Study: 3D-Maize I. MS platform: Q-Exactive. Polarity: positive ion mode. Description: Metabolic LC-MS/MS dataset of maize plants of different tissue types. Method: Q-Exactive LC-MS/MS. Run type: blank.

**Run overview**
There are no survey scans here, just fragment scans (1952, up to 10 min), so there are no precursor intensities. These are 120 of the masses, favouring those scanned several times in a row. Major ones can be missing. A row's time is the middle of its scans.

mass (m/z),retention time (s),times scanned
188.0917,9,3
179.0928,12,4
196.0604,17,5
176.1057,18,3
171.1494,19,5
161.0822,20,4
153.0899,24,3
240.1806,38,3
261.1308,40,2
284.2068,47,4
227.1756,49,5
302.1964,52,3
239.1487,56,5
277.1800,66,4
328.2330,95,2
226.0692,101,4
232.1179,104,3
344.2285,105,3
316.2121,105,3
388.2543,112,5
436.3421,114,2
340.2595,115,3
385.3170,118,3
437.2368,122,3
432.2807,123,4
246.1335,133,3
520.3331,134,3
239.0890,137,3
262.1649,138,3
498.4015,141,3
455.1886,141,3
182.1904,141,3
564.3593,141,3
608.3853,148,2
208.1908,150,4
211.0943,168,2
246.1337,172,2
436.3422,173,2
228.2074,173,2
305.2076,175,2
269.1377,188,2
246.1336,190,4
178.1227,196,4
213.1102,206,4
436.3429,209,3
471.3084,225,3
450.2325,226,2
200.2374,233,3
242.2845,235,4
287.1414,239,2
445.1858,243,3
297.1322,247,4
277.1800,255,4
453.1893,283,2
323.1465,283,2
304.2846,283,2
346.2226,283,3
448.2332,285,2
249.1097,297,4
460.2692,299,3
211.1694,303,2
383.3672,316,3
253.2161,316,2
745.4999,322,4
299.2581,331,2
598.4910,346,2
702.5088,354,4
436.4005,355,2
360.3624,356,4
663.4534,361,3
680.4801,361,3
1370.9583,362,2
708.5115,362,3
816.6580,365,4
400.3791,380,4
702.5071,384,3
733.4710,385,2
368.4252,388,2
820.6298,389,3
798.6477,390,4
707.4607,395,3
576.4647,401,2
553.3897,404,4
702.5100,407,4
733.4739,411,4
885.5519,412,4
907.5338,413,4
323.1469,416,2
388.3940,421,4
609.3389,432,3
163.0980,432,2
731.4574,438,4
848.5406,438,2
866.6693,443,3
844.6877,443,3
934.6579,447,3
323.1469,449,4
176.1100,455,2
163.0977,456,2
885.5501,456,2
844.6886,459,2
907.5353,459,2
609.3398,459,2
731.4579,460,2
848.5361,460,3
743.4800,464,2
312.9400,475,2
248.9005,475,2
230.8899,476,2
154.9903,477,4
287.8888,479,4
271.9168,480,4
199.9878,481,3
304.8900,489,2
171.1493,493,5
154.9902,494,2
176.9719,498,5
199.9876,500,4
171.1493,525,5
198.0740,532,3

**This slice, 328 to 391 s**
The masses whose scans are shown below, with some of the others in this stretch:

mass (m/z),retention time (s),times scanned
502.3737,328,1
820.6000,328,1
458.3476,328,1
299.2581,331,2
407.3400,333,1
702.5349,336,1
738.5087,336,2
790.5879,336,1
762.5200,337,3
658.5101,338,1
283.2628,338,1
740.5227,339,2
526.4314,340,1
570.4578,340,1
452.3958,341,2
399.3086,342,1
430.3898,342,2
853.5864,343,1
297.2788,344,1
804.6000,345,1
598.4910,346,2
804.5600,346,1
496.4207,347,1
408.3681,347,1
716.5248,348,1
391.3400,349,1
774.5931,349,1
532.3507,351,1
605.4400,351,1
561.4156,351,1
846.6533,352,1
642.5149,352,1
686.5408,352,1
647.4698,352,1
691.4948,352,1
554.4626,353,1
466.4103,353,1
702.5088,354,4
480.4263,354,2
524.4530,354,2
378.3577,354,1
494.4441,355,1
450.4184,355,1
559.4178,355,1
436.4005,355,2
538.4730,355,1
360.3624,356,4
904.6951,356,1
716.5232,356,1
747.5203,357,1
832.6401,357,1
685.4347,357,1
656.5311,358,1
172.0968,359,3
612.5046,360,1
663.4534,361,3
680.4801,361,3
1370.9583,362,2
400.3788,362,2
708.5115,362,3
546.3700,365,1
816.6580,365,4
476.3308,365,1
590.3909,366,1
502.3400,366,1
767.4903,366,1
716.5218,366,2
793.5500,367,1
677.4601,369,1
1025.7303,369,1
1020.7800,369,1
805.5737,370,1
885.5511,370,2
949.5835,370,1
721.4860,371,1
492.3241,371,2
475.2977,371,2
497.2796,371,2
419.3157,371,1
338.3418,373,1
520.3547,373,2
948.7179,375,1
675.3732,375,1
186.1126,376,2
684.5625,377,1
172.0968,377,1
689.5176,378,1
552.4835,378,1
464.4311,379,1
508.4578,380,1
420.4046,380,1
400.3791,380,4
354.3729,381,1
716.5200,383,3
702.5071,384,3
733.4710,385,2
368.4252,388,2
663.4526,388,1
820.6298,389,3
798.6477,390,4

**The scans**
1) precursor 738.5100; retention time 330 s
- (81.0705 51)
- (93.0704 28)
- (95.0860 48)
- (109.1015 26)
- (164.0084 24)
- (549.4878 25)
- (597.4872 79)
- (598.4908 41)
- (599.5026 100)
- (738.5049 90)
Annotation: [M+H]+ of PE 36:5, C41H72NO8P (rule-based lipid annotation).
Annotated peaks:
- 81.0705 C6H9+
- 93.0704 C7H9+
- 95.0860 C7H11+
- 109.1015 C8H13+
- 549.4878 C35H65O4+
- 599.5026 C39H67O4+
- 738.5049 precursor

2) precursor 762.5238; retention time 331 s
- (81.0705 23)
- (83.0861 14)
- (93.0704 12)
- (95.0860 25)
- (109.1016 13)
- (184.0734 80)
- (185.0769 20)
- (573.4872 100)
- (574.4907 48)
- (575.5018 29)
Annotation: By mass alone: 109.1016 C8H13+, 95.0860 C7H11+, 93.0704 C7H9+, 83.0861 C6H11+, 81.0705 C6H9+.

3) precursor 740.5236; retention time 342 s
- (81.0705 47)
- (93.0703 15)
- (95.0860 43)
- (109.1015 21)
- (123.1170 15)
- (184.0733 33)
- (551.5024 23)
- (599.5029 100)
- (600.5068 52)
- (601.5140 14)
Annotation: Composition C41H75NO8P+; not identified further. Class: Glycerophospholipids.
Annotated peaks:
- 81.0705 C6H9+
- 93.0703 C7H9+
- 95.0860 C7H11+
- 109.1015 C8H13+
- 123.1170 C9H15+
- 184.0733 C5H15NO4P+
- 599.5029 C39H67O4+

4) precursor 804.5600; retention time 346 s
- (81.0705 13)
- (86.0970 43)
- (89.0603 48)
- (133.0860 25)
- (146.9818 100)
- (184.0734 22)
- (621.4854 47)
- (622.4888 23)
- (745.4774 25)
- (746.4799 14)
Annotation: By mass alone: 89.0603 C4H9O2+, 86.0970 C5H12N+, 81.0705 C6H9+. Commonly read as 89.0603 (polyethylene glycol unit), though other structures fit.

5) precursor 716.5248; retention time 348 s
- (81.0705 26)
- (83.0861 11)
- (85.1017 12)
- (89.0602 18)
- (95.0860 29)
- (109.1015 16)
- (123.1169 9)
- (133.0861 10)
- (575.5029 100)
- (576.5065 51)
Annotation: Fragments are those of a phosphatidylethanolamine. Mass fits PE 34:2, C39H74NO8P, as [M+H]+.
Annotated peaks:
- 81.0705 C6H9+
- 83.0861 C6H11+
- 85.1017 C6H13+
- 95.0860 C7H11+
- 109.1015 C8H13+
- 123.1169 C9H15+
- 575.5029 C37H67O4+

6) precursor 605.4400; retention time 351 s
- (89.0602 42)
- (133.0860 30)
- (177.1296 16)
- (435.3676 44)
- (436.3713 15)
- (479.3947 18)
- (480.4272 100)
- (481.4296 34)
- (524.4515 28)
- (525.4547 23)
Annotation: By mass alone: 89.0602 C4H9O2+. Commonly read as 89.0602 (polyethylene glycol unit), though other structures fit.

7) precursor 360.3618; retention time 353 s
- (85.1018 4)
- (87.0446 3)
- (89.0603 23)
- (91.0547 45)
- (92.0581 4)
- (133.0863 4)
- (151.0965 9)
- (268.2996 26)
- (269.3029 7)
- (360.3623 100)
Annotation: Composition C25H46N+; not identified further. Class: Benzene and substituted derivatives.
Annotated peaks:
- 85.1018 C6H13+
- 91.0547 C7H7+
- 268.2996 C18H38N+ (C7H8 lost)
- 360.3623 precursor

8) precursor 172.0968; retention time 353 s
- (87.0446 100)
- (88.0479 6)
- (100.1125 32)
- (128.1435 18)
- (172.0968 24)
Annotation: Composition C8H14NO3+; not identified further.
Annotated peaks:
- 87.0446 C4H7O2+ (C4H7NO lost)
- 100.1125 C6H14N+ (C2O3 lost)
- 172.0968 precursor

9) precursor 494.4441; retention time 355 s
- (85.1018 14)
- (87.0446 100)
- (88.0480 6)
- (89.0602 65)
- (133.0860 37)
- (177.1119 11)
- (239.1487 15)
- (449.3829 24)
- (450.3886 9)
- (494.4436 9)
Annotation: By mass alone: 89.0602 C4H9O2+, 87.0446 C4H7O2+, 85.1018 C6H13+. Commonly read as 89.0602 (polyethylene glycol unit), though other structures fit.

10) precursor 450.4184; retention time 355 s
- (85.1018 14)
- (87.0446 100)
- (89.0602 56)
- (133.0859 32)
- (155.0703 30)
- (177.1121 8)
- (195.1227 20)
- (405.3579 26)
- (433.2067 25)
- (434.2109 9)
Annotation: By mass alone: 89.0602 C4H9O2+, 87.0446 C4H7O2+, 85.1018 C6H13+. Commonly read as 89.0602 (polyethylene glycol unit), though other structures fit.

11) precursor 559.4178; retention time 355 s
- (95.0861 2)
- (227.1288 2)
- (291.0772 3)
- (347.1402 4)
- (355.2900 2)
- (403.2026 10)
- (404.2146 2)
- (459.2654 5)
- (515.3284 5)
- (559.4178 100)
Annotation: Composition C29H60NaO8+; not identified further. Another ion of the same compound would help confirm this.

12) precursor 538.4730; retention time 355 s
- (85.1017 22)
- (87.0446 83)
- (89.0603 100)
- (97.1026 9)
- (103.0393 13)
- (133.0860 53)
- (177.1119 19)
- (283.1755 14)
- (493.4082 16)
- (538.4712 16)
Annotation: By mass alone: 103.0393 C4H7O3+, 89.0603 C4H9O2+, 87.0446 C4H7O2+, 85.1017 C6H13+. Commonly read as 89.0603 (polyethylene glycol unit), though other structures fit.

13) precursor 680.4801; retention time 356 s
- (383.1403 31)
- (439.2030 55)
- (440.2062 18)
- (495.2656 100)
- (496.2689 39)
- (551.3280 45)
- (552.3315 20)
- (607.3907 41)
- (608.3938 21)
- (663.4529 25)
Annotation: [M+NH4]+ of C42H63O4P, probably Tris(2,4-di-tert-butylphenyl)phosphate, CC(C)(C)c1ccc(OP(=O)(Oc2ccc(C(C)(C)C)cc2C(C)(C)C)Oc2ccc(C(C)(C)C)cc2C(C)(C)C)c(C(C)(C)C)c1.
Annotated peaks:
- 383.1403 C22H24O4P+
- 439.2030 C26H32O4P+
- 495.2656 C30H40O4P+
- 551.3280 C34H48O4P+
- 607.3907 C38H56O4P+ (C4H11N lost)
- 663.4529 C42H64O4P+ (NH3 lost)
Candidates for C42H63O4P [M+NH4]+, with the chance of each:
- Tris(2,4-di-tert-butylphenyl)phosphate, CC(C)(C)c1ccc(OP(=O)(Oc2ccc(C(C)(C)C)cc2C(C)(C)C)Oc2ccc(C(C)(C)C)cc2C(C)(C)C)c(C(C)(C)C)c1 86%
- not listed 14%

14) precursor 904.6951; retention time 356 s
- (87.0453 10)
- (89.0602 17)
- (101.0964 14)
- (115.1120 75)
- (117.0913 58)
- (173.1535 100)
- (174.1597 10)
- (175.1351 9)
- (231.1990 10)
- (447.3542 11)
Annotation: Ion formula probably C46H98NO15+.
Annotated peaks:
- 87.0453 C4H7O2+
- 89.0602 C4H9O2+
- 101.0964 C6H13O+
- 115.1120 C7H15O+
- 117.0913 C6H13O2+
- 173.1535 C10H21O2+
- 231.1990 C16H25N+•
Candidates for C46H94O15 [M+NH4]+, with the chance of each:
- CCCCOCC(C)OCC(C)OCC(C)OCC(C)OCC(C)OCC(C)OCC(C)OCC(C)OCC(C)OCC(C)OCC(C)OCC(C)OCC(C)OCC(C)O 43%
- CCCCOC(C)COC(C)COC(C)COC(C)COC(C)COC(C)COC(C)COC(C)COC(C)COC(C)COC(C)COC(C)COC(C)COC(C)CO 9%
- not listed 48%

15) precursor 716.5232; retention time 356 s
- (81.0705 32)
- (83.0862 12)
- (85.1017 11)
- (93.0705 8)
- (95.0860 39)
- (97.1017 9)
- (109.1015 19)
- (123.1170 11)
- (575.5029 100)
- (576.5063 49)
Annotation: phosphatidylethanolamine; PE 34:2; C39H74NO8P; [M+H]+. Only the total of carbons and double bonds is known.
Annotated peaks:
- 81.0705 C6H9+
- 83.0862 C6H11+
- 85.1017 C6H13+
- 93.0705 C7H9+
- 95.0860 C7H11+
- 97.1017 C7H13+
- 109.1015 C8H13+
- 123.1170 C9H15+
- 575.5029 C37H67O4+

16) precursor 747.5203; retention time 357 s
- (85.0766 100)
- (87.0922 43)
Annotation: By mass alone: 87.0922 C4H11N2+, 85.0766 C4H9N2+.

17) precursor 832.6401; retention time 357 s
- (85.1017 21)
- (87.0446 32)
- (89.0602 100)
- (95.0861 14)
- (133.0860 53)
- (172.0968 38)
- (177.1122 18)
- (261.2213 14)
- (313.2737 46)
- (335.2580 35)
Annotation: Ion formula probably C42H90NO14+. This scan alone may not settle the call.
Annotated peaks:
- 85.1017 C6H13+
- 87.0446 C4H7O2+
- 89.0602 C4H9O2+
- 95.0861 C7H11+
- 133.0860 C6H13O3+
- 172.0968 C8H14NO3+
- 177.1122 C8H17O4+
- 261.2213 C18H29O+
- 313.2737 C19H37O3+
- 335.2580 C21H35O3+

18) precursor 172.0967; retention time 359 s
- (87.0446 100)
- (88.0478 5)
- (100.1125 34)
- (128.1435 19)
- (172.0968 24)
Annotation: Composition C8H14NO3+; not identified further.
Annotated peaks:
- 87.0446 C4H7O2+ (C4H7NO lost)
- 100.1125 C6H14N+ (C2O3 lost)
- 172.0968 precursor

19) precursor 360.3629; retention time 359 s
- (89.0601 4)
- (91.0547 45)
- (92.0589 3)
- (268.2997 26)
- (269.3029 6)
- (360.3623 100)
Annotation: Cetalkonium, CCCCCCCCCCCCCCCC[N+](C)(C)Cc1ccccc1 or a close isomer (C25H46N, [M]+). Class: Benzene and substituted derivatives.
Annotated peaks:
- 91.0547 C7H7+
- 268.2997 C18H38N+ (C7H8 lost)
- 360.3623 precursor

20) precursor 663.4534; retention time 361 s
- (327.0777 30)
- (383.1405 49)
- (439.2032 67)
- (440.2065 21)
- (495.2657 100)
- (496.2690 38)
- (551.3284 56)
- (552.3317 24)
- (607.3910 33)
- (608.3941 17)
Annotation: Elutes with scan 13, and together they fit one molecule, C42H63O4P, as [M+NH4]+ there and [M+H]+ here. C42H63O4P, seen as [M+H]+. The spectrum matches Tris(2,4-di-tert-butylphenyl)phosphate, CC(C)(C)c1ccc(OP(=O)(Oc2ccc(C(C)(C)C)cc2C(C)(C)C)Oc2ccc(C(C)(C)C)cc2C(C)(C)C)c(C(C)(C)C)c1 (MSI level 2).
Annotated peaks:
- 327.0777 C18H16O4P+
- 383.1405 C22H24O4P+
- 439.2032 C26H32O4P+
- 495.2657 C30H40O4P+
- 551.3284 C34H48O4P+
- 607.3910 C38H56O4P+ (C4H8 lost)

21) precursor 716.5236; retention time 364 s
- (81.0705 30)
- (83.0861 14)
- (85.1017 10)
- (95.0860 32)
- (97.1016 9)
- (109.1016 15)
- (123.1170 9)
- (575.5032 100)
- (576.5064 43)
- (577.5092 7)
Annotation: Fragments are those of a phosphatidylethanolamine. Mass fits PE 34:2, C39H74NO8P, as [M+H]+.
Annotated peaks:
- 81.0705 C6H9+
- 83.0861 C6H11+
- 85.1017 C6H13+
- 95.0860 C7H11+
- 97.1016 C7H13+
- 109.1016 C8H13+
- 123.1170 C9H15+
- 575.5032 C37H67O4+

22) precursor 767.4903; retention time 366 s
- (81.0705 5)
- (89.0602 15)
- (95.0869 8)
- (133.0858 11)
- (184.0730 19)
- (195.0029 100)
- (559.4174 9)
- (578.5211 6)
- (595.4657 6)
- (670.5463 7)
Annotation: By mass alone: 89.0602 C4H9O2+, 81.0705 C6H9+. Commonly read as 89.0602 (polyethylene glycol unit), though other structures fit.

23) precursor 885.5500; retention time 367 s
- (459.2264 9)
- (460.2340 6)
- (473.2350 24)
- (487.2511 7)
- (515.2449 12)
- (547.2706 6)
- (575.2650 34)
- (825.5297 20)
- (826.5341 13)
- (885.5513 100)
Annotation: Ion formula probably C55H73N4O6+. This scan alone may not settle the call.
Annotated peaks:
- 459.2264 C23H31N4O6+
- 460.2340 C23H32N4O6+•
- 547.2706 C34H35N4O3+
- 575.2650 C35H35N4O4+
- 826.5341 C54H70N2O5+•
- 885.5513 precursor
Candidates for C55H72N4O6 [M+H]+, with the chance of each:
- C=CC1=C(C)C2=NC1=CC1=NC(=C(CC)C1=CO)C=C1N=C3C(=C1C)C(=O)C(C(=O)OC)C3=C1NC(=C2)C(C)C1CCC(=O)OCC=C(C)CCCC(C)CCCC(C)CCCC(C)C 4%
- CCC1c2cc3[nH]c4c(c3C)C(=O)C(C(=O)OC)=c4c3nc(cc4[nH]c(cc(n2)C1C)c(=C(C)O)c4C)C(C)C3CCC(=O)OCC=C(C)CCCC(C)CCC=C(C)CCC=C(C)C 4%
- C=Cc1c(C)c2cc3nc(c4c5[nH]c(cc6nc(cc1[nH]2)C(C)=C6CC)c(C)c5C(=O)C4C(=O)OC)C(CCC(=O)OCC=C(C)CCCC(C)CCC(=O)C(C)CCCC(C)C)C3C (in silico) 3%
- not listed 89%

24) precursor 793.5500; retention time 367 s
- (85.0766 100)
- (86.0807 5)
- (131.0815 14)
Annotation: Ion formula probably C44H78N2O8P+. Another ion of the same compound would help confirm this.
Annotated peaks:
- 85.0766 C4H9N2+
- 131.0815 C5H11N2O2+

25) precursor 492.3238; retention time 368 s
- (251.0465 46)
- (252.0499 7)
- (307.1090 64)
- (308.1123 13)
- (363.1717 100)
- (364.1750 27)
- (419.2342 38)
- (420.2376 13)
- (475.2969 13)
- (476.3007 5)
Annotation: Tentatively bis(2,4-ditert-butylphenyl) hydrogen phosphate, CC(C)(C)c1ccc(OP(=O)(O)Oc2ccc(C(C)(C)C)cc2C(C)(C)C)c(C(C)(C)C)c1 (C28H43O4P, [M+NH4]+).
Annotated peaks:
- 251.0465 C12H12O4P+
- 307.1090 C16H20O4P+
- 363.1717 C20H28O4P+
- 419.2342 C24H36O4P+ (C4H11N lost)
- 475.2969 C28H44O4P+ (NH3 lost)
Candidates for C28H43O4P [M+NH4]+, with the chance of each:
- bis(2,4-ditert-butylphenyl) hydrogen phosphate, CC(C)(C)c1ccc(OP(=O)(O)Oc2ccc(C(C)(C)C)cc2C(C)(C)C)c(C(C)(C)C)c1 64%
- bis(2,6-ditert-butylphenyl) hydrogen phosphate, CC(C)(C)c1cccc(C(C)(C)C)c1OP(=O)(O)Oc1c(C(C)(C)C)cccc1C(C)(C)C 4%
- bis(3,5-ditert-butylphenyl) hydrogen phosphate, CC(C)(C)c1cc(OP(=O)(O)Oc2cc(C(C)(C)C)cc(C(C)(C)C)c2)cc(C(C)(C)C)c1 3%
- not listed 29%

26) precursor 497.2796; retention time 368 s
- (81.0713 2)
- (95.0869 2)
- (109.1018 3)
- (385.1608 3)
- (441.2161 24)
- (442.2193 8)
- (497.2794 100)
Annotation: Comes out with scan 25, and together they fit one molecule, C28H43O4P, as [M+NH4]+ there and [M+Na]+ here. The ion is then C28H43NaO4P+.
Annotated peaks:
- 109.1018 C8H13+
- 441.2161 C24H35NaO4P+ (C4H8 lost)
- 497.2794 precursor

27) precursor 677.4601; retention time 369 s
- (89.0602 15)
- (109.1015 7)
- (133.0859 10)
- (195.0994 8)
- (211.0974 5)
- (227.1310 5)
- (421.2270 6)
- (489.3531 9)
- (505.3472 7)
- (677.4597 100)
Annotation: Ion formula probably C37H66NaO9+.
Annotated peaks:
- 109.1015 C8H13+
- 195.0994 C9H16NaO3+
- 211.0974 C11H15O4+
- 677.4597 precursor

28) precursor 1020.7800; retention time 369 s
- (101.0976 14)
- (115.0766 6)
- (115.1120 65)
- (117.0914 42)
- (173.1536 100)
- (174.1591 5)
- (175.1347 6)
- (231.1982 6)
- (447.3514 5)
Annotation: Ion formula probably C52H110NO17+.
Annotated peaks:
- 115.0766 C6H11O2+
- 115.1120 C7H15O+
- 117.0914 C6H13O2+
- 173.1536 C10H21O2+
Candidates for C52H106O17 [M+NH4]+, with the chance of each:
- CCCCOCC(C)OCC(C)OCC(C)OCC(C)OCC(C)OCC(C)OCC(C)OCC(C)OCC(C)OCC(C)OCC(C)OCC(C)OCC(C)OCC(C)OCC(C)OCC(C)O 48%
- not listed 52%

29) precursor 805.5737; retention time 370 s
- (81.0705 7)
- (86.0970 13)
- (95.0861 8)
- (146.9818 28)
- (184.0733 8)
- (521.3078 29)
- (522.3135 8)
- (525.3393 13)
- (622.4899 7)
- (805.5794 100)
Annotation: By mass alone: 95.0861 C7H11+, 86.0970 C5H12N+, 81.0705 C6H9+.

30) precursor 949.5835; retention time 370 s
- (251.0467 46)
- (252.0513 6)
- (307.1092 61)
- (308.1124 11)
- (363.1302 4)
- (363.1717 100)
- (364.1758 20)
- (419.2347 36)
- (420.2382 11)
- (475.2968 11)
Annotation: Ion formula probably C56H87O8P2+.
Annotated peaks:
- 251.0467 C12H12O4P+

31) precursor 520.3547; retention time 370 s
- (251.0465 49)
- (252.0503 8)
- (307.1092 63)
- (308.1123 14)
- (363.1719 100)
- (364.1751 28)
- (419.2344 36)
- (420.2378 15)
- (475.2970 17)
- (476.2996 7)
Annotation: Tentatively bis(2,4-ditert-butylphenyl) ethyl phosphate, CCOP(=O)(Oc1ccc(C(C)(C)C)cc1C(C)(C)C)Oc1ccc(C(C)(C)C)cc1C(C)(C)C (C30H47O4P, [M+NH4]+).
Annotated peaks:
- 251.0465 C12H12O4P+
- 307.1092 C16H20O4P+
- 363.1719 C20H28O4P+
- 419.2344 C24H36O4P+
- 475.2970 C28H44O4P+ (C2H7N lost)
Candidates for C30H47O4P [M+NH4]+, with the chance of each:
- bis(2,4-ditert-butylphenyl) ethyl phosphate, CCOP(=O)(Oc1ccc(C(C)(C)C)cc1C(C)(C)C)Oc1ccc(C(C)(C)C)cc1C(C)(C)C 67%
- not listed 33%

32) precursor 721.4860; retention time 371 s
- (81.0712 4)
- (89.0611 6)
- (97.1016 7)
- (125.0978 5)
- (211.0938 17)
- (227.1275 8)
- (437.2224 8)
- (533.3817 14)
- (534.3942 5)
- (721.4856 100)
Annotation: Ion formula probably C39H70NaO10+.
Annotated peaks:
- 97.1016 C7H13+
- 211.0938 C9H16NaO4+
- 227.1275 C12H19O4+
- 533.3817 C30H54NaO6+
- 534.3942 C32H54O6+•
- 721.4856 precursor

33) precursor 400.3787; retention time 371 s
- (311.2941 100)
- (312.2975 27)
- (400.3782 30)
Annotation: Tentatively 2-hydroxyethyl-dimethyl-(2-octadecanoyloxyethyl)azanium, CCCCCCCCCCCCCCCCCC(=O)OCC[N+](C)(C)CCO or a related isomer (C24H50NO3, [M]+).
Annotated peaks:
- 311.2941 C20H39O2+ (C4H11NO lost)
- 400.3782 precursor

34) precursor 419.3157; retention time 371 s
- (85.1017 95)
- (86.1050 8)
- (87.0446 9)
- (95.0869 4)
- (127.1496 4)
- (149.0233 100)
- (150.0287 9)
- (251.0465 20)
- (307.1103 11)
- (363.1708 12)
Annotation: Tentatively Diisononyl phthalate, CC(C)CCCCCCOC(=O)c1ccccc1C(=O)OCCCCCCC(C)C or a related isomer (C26H42O4, [M+H]+). This scan alone may not settle the call.
Annotated peaks:
- 85.1017 C6H13+
- 87.0446 C4H7O2+
- 149.0233 C8H5O3+

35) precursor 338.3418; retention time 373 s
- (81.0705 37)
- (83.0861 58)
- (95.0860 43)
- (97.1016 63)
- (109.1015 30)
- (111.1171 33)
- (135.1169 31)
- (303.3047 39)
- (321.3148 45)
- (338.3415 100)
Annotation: Likely formula C22H43NO ([M+H]+, ion C22H44NO+). Class: Fatty Acyls.
Annotated peaks:
- 81.0705 C6H9+
- 83.0861 C6H11+
- 95.0860 C7H11+
- 97.1016 C7H13+
- 109.1015 C8H13+
- 111.1171 C8H15+
- 135.1169 C10H15+
- 303.3047 C22H39+ (H2O + NH3 lost)
- 321.3148 C22H41O+ (NH3 lost)
- 338.3415 precursor

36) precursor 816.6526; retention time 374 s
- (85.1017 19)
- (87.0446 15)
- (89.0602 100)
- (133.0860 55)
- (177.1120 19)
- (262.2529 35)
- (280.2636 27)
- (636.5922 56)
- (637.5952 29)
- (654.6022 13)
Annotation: Mass differences fit C6H10O5 to 654.6022, C6H12O6 to 636.5922. By mass alone: 89.0602 C4H9O2+, 87.0446 C4H7O2+, 85.1017 C6H13+. Commonly read as 89.0602 (polyethylene glycol unit), though other structures fit.

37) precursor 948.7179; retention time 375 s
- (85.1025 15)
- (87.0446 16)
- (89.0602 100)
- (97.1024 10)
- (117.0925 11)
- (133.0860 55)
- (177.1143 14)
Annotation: Likely formula C48H98O16 ([M+NH4]+, ion C48H102NO16+).
Annotated peaks:
- 87.0446 C4H7O2+
- 89.0602 C4H9O2+
- 97.1024 C7H13+
- 133.0860 C6H13O3+
Candidates for C48H98O16 [M+NH4]+, with the chance of each:
- CCCCCCCCCCCCCCCCCCOCCOCCOCCOCCOCCOCCOCCOCCOCCOCCOCCOCCOCCOCCOCCO 48%
- not listed 52%

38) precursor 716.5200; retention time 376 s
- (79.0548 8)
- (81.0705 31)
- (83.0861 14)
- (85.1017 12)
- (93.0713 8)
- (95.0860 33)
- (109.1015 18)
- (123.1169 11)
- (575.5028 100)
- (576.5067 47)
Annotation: Level 3: PE 34:2 | C39H74NO8P | [M+H]+.
Annotated peaks:
- 79.0548 C6H7+
- 81.0705 C6H9+
- 83.0861 C6H11+
- 85.1017 C6H13+
- 95.0860 C7H11+
- 109.1015 C8H13+
- 123.1169 C9H15+
- 575.5028 C37H67O4+

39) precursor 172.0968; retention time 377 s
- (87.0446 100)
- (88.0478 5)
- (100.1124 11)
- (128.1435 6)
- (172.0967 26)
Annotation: Composition C8H14NO3+; not identified further.
Annotated peaks:
- 87.0446 C4H7O2+ (C4H7NO lost)
- 100.1124 C6H14N+ (C2O3 lost)
- 172.0967 precursor

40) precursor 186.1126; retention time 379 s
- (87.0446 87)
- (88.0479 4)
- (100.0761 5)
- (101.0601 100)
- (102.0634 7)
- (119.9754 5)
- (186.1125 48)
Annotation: Composition C9H16NO3+; not identified further.
Annotated peaks:
- 87.0446 C4H7O2+ (C5H9NO lost)
- 100.0761 C5H10NO+ (C4H6O2 lost)
- 101.0601 C5H9O2+ (C4H7NO lost)
- 186.1125 precursor

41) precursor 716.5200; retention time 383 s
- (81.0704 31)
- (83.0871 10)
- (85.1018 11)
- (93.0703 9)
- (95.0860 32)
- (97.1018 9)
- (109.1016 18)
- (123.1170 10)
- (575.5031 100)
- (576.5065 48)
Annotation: phosphatidylethanolamine; PE 34:2; C39H74NO8P; [M+H]+.
Annotated peaks:
- 81.0704 C6H9+
- 85.1018 C6H13+
- 93.0703 C7H9+
- 95.0860 C7H11+
- 97.1018 C7H13+
- 109.1016 C8H13+
- 123.1170 C9H15+
- 575.5031 C37H67O4+

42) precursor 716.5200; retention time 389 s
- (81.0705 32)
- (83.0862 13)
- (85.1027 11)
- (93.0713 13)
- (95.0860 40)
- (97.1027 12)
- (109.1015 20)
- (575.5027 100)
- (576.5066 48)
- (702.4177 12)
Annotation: Fragments are those of a phosphatidylethanolamine. Mass fits PE 34:2, C39H74NO8P, as [M+H]+.
Annotated peaks:
- 81.0705 C6H9+
- 83.0862 C6H11+
- 95.0860 C7H11+
- 109.1015 C8H13+
- 575.5027 C37H67O4+

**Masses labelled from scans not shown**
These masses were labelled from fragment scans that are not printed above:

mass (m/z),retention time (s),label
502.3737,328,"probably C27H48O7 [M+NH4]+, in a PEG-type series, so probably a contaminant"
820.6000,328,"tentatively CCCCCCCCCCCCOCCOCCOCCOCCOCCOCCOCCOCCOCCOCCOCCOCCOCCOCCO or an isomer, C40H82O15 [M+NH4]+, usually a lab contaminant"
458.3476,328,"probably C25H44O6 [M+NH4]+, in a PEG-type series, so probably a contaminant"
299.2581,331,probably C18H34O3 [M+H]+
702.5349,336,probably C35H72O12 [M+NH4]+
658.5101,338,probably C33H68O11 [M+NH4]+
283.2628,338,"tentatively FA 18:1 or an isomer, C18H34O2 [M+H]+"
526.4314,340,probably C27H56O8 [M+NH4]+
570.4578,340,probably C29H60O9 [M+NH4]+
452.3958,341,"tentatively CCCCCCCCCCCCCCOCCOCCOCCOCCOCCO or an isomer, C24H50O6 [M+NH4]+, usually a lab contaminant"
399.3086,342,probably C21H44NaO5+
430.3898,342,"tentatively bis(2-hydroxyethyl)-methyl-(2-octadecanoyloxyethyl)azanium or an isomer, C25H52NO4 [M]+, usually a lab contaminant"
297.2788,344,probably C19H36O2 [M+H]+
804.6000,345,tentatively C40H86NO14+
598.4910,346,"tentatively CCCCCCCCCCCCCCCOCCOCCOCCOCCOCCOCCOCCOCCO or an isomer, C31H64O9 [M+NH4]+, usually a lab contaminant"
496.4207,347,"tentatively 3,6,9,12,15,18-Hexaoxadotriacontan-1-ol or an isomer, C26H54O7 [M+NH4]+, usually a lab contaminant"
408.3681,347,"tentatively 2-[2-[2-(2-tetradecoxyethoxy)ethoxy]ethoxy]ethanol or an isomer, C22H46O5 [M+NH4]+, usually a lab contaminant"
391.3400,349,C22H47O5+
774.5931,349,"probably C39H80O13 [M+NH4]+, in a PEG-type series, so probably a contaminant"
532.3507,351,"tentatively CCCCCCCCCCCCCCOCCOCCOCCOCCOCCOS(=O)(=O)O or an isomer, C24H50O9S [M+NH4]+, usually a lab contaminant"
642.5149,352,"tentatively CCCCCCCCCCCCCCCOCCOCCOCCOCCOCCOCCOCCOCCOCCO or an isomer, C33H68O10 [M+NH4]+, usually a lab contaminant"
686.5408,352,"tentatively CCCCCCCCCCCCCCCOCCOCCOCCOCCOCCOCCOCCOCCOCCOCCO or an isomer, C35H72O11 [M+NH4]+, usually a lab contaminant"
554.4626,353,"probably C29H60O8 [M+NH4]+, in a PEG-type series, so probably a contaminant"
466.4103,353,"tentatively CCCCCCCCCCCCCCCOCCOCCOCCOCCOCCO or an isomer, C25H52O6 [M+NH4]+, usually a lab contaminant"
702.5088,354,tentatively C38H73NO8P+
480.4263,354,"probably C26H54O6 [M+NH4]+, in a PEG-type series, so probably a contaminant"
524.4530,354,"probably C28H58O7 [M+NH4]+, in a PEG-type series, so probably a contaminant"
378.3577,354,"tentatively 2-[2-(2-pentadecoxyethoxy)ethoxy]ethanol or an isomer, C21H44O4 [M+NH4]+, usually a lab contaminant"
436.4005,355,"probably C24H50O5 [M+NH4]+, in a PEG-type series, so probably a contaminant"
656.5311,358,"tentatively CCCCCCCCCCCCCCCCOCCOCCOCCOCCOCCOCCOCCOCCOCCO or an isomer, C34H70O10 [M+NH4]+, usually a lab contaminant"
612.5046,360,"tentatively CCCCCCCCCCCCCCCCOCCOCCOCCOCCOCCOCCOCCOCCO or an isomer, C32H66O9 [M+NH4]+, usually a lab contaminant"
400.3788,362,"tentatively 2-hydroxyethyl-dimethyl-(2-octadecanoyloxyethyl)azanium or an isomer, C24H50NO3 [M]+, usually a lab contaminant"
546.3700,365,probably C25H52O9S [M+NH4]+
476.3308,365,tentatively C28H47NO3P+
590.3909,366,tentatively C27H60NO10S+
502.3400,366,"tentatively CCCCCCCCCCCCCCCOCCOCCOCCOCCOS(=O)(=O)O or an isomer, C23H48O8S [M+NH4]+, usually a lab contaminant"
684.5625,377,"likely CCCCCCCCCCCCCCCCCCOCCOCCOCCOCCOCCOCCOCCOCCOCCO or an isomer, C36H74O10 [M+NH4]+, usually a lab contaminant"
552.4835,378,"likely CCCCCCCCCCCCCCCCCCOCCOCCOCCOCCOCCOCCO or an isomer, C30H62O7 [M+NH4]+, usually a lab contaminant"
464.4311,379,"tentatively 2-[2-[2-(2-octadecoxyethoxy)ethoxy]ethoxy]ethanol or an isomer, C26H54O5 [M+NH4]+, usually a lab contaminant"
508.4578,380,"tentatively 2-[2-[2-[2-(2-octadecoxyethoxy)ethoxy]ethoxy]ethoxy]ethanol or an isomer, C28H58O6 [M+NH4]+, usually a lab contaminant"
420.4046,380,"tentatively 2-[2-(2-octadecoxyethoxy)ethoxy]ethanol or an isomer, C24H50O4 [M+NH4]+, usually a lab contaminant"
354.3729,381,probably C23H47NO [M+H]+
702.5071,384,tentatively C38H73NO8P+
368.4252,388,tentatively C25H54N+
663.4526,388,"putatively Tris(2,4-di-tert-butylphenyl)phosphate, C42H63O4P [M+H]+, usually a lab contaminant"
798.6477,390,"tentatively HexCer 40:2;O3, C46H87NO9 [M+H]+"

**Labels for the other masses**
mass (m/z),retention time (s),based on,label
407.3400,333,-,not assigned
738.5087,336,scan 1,"PE 36:5, C41H72NO8P [M+H]+"
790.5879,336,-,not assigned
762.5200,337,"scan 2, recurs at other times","not assigned (perhaps background, or a peak's tail)"
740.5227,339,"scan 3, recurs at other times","C41H75NO8P+ (perhaps background, or a peak's tail)"
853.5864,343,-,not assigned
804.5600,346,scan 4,not assigned
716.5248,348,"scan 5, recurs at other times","PE 34:2, C39H74NO8P [M+H]+ (perhaps background, or a peak's tail)"
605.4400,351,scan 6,not assigned
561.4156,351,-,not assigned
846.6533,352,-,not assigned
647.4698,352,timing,"probably [M+Na]+ of the molecule that gives 642.5149 (tentatively CCCCCCCCCCCCCCCOCCOCCOCCOCCOCCOCCOCCOCCOCCO or an isomer), usually a lab contaminant"
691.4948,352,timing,"probably [M+Na]+ of the molecule that gives 686.5408 (C35H72O11), usually a lab contaminant"
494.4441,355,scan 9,not assigned
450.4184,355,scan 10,not assigned
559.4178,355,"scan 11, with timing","probably [M+Na]+ of the molecule that gives 554.4626 (C29H60O8), in a PEG-type series, so probably a contaminant"
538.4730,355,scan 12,not assigned
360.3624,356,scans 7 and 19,"Cetalkonium or an isomer, C25H46N [M]+, usually a lab contaminant"
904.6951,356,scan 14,tentatively C46H98NO15+
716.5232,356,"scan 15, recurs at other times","PE 34:2, C39H74NO8P [M+H]+ (perhaps background, or a peak's tail)"
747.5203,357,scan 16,not assigned
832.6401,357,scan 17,tentatively C42H90NO14+
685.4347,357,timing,"probably [M+Na]+ of the molecule that gives 663.4534 (putatively Tris(2,4-di-tert-butylphenyl)phosphate), usually a lab contaminant"
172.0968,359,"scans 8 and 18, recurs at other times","C8H14NO3+ (perhaps background, or a peak's tail)"
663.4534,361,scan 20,"putatively Tris(2,4-di-tert-butylphenyl)phosphate, C42H63O4P [M+H]+, usually a lab contaminant"
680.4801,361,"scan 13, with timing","probably [M+NH4]+ of the molecule that gives 663.4534 (putatively Tris(2,4-di-tert-butylphenyl)phosphate), usually a lab contaminant"
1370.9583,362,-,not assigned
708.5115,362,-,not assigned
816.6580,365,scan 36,not assigned
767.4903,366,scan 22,not assigned
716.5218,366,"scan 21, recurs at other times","PE 34:2, C39H74NO8P [M+H]+ (perhaps background, or a peak's tail)"
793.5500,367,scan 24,tentatively C44H78N2O8P+
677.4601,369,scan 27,tentatively C37H66NaO9+
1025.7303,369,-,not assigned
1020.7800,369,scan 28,tentatively C52H110NO17+
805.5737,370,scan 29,not assigned
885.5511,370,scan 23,tentatively C55H73N4O6+
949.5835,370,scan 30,tentatively C56H87O8P2+
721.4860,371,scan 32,tentatively C39H70NaO10+
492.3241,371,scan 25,"tentatively bis(2,4-ditert-butylphenyl) hydrogen phosphate, C28H43O4P [M+NH4]+, usually a lab contaminant"
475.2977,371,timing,"probably [M+H]+ of the molecule that gives 492.3241 (C28H43O4P), usually a lab contaminant"
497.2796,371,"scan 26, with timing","probably [M+Na]+ of the molecule that gives 492.3241 (C28H43O4P), usually a lab contaminant"
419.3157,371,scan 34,"tentatively Diisononyl phthalate or an isomer, C26H42O4 [M+H]+, usually a lab contaminant"
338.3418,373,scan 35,probably C22H43NO [M+H]+
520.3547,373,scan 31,"tentatively bis(2,4-ditert-butylphenyl) ethyl phosphate, C30H47O4P [M+NH4]+, usually a lab contaminant"
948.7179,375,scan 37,probably C48H98O16 [M+NH4]+
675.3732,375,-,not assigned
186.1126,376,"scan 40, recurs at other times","C9H16NO3+ (perhaps background, or a peak's tail)"
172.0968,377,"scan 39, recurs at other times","C8H14NO3+ (perhaps background, or a peak's tail)"
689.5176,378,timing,"probably [M+Na]+ of the molecule that gives 684.5625 (C36H74O10), usually a lab contaminant"
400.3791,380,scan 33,"tentatively 2-hydroxyethyl-dimethyl-(2-octadecanoyloxyethyl)azanium or an isomer, C24H50NO3 [M]+, usually a lab contaminant"
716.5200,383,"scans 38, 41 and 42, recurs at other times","PE 34:2, C39H74NO8P [M+H]+ (perhaps background, or a peak's tail)"
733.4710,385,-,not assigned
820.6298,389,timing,probably [M+Na]+ of the molecule that gives 798.6477 (tentatively HexCer 40:2;O3)

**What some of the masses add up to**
- At 352 s, 2 masses probably come from one molecule, tentatively CCCCCCCCCCCCCCCOCCOCCOCCOCCOCCOCCOCCOCCOCCO or an isomer (C33H68O10), usually a lab contaminant: 642.5149 [M+NH4]+ and 647.4698 [M+Na]+.
- At 352 s, 2 masses probably come from one molecule, tentatively CCCCCCCCCCCCCCCOCCOCCOCCOCCOCCOCCOCCOCCOCCOCCO or an isomer (C35H72O11), usually a lab contaminant: 686.5408 [M+NH4]+ and 691.4948 [M+Na]+.
- At 353 s, 2 masses probably come from one molecule, C29H60O8, in a PEG-type series, so probably a contaminant: 554.4626 [M+NH4]+ and 559.4178 [M+Na]+.
- At 361 s, 3 masses probably come from one molecule, putatively Tris(2,4-di-tert-butylphenyl)phosphate (C42H63O4P), usually a lab contaminant: 663.4534 [M+H]+, 685.4347 [M+Na]+ and 680.4801 [M+NH4]+.
- At 371 s, 3 masses probably come from one molecule, tentatively bis(2,4-ditert-butylphenyl) hydrogen phosphate (C28H43O4P), usually a lab contaminant: 492.3241 [M+NH4]+, 475.2977 [M+H]+ and 497.2796 [M+Na]+.
- At 377 s, 2 masses probably come from one molecule, likely CCCCCCCCCCCCCCCCCCOCCOCCOCCOCCOCCOCCOCCOCCOCCO or an isomer (C36H74O10), usually a lab contaminant: 684.5625 [M+NH4]+ and 689.5176 [M+Na]+.
- At 390 s, 2 masses probably come from one molecule, tentatively HexCer 40:2;O3 (C46H87NO9): 798.6477 [M+H]+ and 820.6298 [M+Na]+.